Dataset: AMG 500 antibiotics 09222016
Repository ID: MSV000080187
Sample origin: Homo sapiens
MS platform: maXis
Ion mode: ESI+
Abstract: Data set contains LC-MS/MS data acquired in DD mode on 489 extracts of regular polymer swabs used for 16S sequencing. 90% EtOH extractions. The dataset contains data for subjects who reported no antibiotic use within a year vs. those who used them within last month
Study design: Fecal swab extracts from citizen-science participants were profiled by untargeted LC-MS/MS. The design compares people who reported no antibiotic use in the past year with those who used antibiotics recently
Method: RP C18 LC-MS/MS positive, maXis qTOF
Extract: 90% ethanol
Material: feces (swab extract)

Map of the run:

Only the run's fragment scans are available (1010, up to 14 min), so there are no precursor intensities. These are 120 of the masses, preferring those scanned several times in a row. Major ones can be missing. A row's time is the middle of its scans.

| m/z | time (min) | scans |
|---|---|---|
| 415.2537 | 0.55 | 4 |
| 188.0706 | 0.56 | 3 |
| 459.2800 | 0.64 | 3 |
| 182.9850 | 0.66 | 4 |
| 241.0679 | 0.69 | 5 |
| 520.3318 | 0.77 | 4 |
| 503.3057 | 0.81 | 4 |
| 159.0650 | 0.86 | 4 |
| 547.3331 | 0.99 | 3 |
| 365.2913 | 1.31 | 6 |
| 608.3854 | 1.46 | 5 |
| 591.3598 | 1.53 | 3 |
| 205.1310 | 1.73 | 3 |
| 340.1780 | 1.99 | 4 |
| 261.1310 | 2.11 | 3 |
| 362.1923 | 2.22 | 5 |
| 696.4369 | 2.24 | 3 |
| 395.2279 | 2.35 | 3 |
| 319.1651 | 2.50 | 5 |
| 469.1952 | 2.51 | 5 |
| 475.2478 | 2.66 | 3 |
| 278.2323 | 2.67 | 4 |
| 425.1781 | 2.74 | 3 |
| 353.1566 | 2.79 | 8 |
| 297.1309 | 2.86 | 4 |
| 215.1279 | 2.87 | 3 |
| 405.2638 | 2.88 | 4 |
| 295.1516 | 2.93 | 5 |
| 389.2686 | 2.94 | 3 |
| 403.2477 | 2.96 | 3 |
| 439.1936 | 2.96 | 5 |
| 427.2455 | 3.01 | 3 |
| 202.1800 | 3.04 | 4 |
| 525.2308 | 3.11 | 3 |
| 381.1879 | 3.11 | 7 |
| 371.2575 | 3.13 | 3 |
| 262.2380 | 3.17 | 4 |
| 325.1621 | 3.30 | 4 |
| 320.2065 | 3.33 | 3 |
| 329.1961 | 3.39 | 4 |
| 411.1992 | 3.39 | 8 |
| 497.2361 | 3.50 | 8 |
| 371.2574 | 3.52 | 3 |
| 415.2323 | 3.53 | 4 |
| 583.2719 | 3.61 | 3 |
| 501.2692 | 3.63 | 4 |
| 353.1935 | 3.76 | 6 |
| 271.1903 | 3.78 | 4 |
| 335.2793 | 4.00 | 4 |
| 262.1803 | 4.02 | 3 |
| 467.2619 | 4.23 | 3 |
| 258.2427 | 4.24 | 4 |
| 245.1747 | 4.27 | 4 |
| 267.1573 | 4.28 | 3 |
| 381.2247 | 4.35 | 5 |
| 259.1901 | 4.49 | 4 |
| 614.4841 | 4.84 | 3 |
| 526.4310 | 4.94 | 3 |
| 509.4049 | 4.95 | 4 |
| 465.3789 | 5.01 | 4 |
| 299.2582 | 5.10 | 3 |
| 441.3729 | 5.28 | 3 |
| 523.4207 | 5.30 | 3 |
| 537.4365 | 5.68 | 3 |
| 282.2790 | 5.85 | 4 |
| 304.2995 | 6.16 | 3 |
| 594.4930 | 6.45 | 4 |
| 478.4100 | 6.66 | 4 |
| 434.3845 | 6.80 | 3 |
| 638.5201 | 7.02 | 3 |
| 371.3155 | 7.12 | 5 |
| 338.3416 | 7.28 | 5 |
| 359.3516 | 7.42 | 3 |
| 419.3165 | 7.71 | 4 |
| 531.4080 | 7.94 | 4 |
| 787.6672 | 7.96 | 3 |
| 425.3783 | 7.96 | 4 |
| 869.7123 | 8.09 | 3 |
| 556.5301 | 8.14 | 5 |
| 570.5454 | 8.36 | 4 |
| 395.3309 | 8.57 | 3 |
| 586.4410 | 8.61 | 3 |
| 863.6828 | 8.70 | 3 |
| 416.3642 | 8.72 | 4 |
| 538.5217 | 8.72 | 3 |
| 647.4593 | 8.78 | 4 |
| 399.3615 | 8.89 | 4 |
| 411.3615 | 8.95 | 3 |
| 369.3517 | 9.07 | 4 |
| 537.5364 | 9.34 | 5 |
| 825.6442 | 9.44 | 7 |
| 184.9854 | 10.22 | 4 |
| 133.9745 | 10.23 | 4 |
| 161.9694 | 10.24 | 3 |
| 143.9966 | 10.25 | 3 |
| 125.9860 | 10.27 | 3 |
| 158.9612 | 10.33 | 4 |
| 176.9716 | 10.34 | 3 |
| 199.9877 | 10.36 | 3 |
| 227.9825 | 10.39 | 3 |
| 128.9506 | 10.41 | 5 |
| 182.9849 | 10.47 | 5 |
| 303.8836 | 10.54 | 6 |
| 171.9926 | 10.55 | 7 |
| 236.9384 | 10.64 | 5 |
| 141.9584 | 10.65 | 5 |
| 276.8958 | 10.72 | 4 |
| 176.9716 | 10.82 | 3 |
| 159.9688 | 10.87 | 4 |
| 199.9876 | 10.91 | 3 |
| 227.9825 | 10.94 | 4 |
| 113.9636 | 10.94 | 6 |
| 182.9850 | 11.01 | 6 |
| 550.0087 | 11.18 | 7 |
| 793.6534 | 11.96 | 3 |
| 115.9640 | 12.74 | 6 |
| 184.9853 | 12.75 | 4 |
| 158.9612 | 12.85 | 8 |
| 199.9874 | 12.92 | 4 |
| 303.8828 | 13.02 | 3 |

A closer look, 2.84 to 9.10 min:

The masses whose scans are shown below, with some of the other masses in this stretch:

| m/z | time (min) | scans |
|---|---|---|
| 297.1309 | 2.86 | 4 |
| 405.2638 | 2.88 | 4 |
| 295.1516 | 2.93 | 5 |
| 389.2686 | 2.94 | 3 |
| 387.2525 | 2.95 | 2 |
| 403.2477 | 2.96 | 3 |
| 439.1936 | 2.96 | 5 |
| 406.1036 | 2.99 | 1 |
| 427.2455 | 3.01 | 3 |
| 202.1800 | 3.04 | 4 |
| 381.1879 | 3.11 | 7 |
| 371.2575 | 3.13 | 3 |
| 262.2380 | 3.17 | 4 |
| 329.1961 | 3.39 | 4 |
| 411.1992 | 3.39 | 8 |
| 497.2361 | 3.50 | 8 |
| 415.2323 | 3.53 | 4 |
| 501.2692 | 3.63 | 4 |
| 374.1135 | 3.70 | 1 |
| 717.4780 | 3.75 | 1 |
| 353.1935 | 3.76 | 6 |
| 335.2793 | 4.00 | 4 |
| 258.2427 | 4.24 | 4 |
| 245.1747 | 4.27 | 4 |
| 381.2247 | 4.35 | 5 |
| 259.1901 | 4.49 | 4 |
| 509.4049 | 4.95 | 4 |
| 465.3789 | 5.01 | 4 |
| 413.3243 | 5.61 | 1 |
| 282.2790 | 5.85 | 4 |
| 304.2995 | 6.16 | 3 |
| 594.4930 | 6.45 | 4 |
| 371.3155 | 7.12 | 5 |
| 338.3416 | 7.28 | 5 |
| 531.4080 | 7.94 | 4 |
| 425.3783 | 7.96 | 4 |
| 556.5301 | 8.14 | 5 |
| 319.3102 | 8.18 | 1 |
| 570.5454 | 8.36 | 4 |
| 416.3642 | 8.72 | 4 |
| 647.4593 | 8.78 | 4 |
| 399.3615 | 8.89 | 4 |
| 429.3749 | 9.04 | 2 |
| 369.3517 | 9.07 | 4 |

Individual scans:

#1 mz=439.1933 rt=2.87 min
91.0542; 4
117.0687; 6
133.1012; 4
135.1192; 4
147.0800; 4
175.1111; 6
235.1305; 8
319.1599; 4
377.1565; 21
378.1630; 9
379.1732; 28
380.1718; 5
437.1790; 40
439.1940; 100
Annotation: Ion formula probably C20H32NaO9+.
Assigned peaks:
  439.1940: C20H32NaO9+ precursor
  379.1732: C18H28NaO7+ (C2H4O2 lost)
  378.1630: C18H27NaO7+•
  377.1565: C18H26NaO7+ (C2H6O2 lost)
  235.1305: C12H20NaO3+
  175.1111: C12H15O+
  147.0800: C10H11O+
  133.1012: C10H13+
  91.0542: C7H7+

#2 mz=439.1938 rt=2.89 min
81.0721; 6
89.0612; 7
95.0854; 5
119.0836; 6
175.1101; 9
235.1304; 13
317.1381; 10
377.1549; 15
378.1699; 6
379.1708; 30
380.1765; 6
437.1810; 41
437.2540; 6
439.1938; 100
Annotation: Ion formula probably C20H32NaO9+. A better scan would help confirm this.
Assigned peaks:
  439.1938: C20H32NaO9+ precursor
  379.1708: C18H28NaO7+ (C2H4O2 lost)
  377.1549: C18H26NaO7+ (C2H6O2 lost)
  317.1381: C18H21O5+
  235.1304: C12H20NaO3+
  175.1101: C10H16NaO+
  95.0854: C7H11+

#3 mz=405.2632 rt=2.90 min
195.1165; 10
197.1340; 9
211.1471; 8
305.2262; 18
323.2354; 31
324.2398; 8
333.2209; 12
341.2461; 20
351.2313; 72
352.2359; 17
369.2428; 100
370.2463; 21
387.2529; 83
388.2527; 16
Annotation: [M+H]+ of C24H36O5. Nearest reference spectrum 3a-7,12-diketo-cholanic-acid, CC(CCC(=O)O)C1CCC2C3C(=O)CC4CC(O)CCC4(C)C3CC(=O)C12C; the fit is partial, so an isomer is as likely.
Assigned peaks:
  387.2529: C24H35O4+ (H2O lost)
  369.2428: C24H33O3+ (2 H2O lost)
  351.2313: C24H31O2+ (3 H2O lost)
  341.2461: C23H33O2+ (CH2O2 + H2O lost)
  333.2209: C24H29O+
  323.2354: C23H31O+
  305.2262: C23H29+
  211.1471: C16H19+ (C8H18O5 lost)
  195.1165: C15H15+

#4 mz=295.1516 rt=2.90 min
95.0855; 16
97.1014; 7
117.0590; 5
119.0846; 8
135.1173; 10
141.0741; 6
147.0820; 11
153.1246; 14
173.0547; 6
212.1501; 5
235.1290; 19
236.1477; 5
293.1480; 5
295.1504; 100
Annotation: Ion C14H24NaO5+, likely [M+Na]+ of C14H24O5; structure open.

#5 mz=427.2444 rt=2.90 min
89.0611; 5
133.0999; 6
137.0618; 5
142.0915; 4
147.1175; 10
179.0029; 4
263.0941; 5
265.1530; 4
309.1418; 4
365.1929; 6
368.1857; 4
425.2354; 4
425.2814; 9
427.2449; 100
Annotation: The ion is C24H36NaO5+. This ion alone may not settle the call.

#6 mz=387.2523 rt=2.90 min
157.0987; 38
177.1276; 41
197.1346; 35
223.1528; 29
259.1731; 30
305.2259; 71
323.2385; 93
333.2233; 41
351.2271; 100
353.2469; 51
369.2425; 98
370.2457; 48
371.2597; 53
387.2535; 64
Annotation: Comes out with scan 3, and together they fit one molecule, C24H36O5, as [M+H]+ there and [M+H-H2O]+ here. So this ion is probably C24H35O4+.

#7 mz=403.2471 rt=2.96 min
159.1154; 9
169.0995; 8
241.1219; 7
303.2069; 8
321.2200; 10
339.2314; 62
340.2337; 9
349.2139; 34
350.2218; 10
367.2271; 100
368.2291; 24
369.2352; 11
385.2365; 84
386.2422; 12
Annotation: Level 3: C24H34O5 | [M+H]+ | Dehydrocholic acid or isomer | CC(CCC(=O)O)C1CCC2C3C(=O)CC4CC(=O)CCC4(C)C3CC(=O)C12C.
Assigned peaks:
  385.2365: C24H33O4+ (H2O lost)
  367.2271: C24H31O3+ (2 H2O lost)
  349.2139: C24H29O2+ (3 H2O lost)
  339.2314: C23H31O2+ (CH2O2 + H2O lost)
  321.2200: C23H29O+
  241.1219: C16H17O2+ (C8H18O3 lost)

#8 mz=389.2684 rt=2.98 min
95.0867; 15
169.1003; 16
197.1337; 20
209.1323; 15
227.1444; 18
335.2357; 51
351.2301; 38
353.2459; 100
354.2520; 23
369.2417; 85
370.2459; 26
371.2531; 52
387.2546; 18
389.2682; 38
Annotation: The ion is C24H37O4+.

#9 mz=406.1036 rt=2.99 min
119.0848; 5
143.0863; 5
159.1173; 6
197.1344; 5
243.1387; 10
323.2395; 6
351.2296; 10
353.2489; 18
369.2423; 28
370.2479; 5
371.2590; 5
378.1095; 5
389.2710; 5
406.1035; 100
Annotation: Mass differences fit CO to 378.1095. By mass alone: 159.1173 C12H15+, 143.0863 C11H11+, 119.0848 C9H11+. Formula: undetermined. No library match.

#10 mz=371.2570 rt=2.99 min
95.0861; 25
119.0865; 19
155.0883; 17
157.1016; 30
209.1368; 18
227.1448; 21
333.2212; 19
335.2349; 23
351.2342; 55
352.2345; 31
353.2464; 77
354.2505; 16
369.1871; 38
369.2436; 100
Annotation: The ion is C24H35O3+.

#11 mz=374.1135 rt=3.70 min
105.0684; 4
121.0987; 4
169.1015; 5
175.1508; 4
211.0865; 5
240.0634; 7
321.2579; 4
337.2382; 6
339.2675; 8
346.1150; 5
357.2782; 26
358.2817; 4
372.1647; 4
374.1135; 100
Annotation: By mass alone: 169.1015 C13H13+. Formula: undetermined. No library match.

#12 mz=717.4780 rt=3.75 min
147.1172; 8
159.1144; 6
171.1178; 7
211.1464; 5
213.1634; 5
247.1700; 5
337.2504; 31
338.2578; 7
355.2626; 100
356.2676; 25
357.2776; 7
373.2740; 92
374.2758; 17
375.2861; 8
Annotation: By mass alone: 171.1178 C13H15+, 147.1172 C11H15+. Formula: undetermined. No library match.

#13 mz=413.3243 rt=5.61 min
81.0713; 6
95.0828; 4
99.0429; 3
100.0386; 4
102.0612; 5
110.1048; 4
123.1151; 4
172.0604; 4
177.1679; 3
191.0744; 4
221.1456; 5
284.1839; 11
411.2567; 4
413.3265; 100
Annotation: The ion is C22H46NaO5+. This ion alone may not settle the call.

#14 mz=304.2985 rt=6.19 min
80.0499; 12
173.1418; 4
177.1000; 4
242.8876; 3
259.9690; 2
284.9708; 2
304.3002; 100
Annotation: Ion formula probably C21H38N+.

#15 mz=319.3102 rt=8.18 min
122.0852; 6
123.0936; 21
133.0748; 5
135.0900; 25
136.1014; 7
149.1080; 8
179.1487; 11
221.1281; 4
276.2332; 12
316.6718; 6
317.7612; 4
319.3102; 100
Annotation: Ion formula probably C21H39N2+. A better scan would help confirm this.

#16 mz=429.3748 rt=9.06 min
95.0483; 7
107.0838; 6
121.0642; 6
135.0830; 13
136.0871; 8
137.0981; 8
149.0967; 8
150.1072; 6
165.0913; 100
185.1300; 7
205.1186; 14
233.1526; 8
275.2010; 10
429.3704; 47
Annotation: Ion formula probably C29H49O2+.
Assigned peaks:
  429.3704: C29H49O2+ precursor
  275.2010: C18H27O2+ (C11H22 lost)
  233.1526: C15H21O2+ (C14H28 lost)
  165.0913: C10H13O2+
  149.0967: C10H13O+
  121.0642: C8H9O+
  95.0483: C6H7O+

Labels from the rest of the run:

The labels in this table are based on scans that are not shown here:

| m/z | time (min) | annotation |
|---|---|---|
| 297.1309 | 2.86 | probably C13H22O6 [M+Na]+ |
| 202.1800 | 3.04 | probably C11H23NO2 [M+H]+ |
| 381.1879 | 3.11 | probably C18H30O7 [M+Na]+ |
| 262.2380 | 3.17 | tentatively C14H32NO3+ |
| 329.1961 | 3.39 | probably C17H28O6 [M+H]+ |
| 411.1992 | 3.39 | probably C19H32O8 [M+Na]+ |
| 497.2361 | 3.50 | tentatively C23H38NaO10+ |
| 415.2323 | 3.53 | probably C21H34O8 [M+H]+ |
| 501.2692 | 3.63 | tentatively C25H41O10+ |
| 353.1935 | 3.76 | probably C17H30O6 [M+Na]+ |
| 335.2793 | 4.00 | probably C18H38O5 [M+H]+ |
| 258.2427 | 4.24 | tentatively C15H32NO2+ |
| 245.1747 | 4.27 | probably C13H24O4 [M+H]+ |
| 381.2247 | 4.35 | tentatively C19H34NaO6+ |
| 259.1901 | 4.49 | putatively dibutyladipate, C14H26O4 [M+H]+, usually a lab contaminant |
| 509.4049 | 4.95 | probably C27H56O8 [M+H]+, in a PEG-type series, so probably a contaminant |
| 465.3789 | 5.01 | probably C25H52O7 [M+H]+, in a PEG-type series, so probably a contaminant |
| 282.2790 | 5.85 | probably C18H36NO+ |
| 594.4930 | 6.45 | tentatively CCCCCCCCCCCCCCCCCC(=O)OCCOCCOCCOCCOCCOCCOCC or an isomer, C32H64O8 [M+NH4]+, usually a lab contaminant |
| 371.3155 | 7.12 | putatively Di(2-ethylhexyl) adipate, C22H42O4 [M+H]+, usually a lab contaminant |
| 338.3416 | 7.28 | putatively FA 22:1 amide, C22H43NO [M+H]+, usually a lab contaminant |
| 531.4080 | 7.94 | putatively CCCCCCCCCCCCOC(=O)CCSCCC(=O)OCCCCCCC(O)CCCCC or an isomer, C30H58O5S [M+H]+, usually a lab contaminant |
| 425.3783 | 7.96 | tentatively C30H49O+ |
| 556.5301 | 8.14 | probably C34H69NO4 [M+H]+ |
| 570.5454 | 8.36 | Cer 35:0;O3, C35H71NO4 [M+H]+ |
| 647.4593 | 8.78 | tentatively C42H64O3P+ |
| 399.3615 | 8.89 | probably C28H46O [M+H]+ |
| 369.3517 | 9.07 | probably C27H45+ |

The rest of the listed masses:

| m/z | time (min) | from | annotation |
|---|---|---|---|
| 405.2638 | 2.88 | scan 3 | tentatively 3a-7,12-diketo-cholanic-acid or an isomer, C24H36O5 [M+H]+ |
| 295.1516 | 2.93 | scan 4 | probably C14H24O5 [M+Na]+ |
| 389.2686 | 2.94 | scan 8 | probably C24H37O4+ |
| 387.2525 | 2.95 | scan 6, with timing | probably [M+H-H2O]+ of the molecule that gives 405.2638 (tentatively 3a-7,12-diketo-cholanic-acid or an isomer) |
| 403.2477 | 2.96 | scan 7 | tentatively Dehydrocholic acid or an isomer, C24H34O5 [M+H]+ |
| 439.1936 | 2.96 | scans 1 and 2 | tentatively C20H32NaO9+ |
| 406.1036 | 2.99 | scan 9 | unlabelled |
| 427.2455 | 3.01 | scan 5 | probably C24H36NaO5+ |
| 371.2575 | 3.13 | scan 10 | probably C24H35O3+ |
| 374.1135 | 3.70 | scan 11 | unlabelled |
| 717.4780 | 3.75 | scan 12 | unlabelled |
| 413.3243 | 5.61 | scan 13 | probably C22H46NaO5+ |
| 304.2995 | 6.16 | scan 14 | tentatively C21H38N+ |
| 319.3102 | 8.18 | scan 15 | tentatively C21H39N2+ |
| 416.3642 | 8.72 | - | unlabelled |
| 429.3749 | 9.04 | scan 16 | tentatively C29H49O2+ |

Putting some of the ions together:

- At 2.88 min, 2 masses probably come from one molecule, tentatively 3a-7,12-diketo-cholanic-acid or an isomer (C24H36O5): 405.2638 [M+H]+ and 387.2525 [M+H-H2O]+.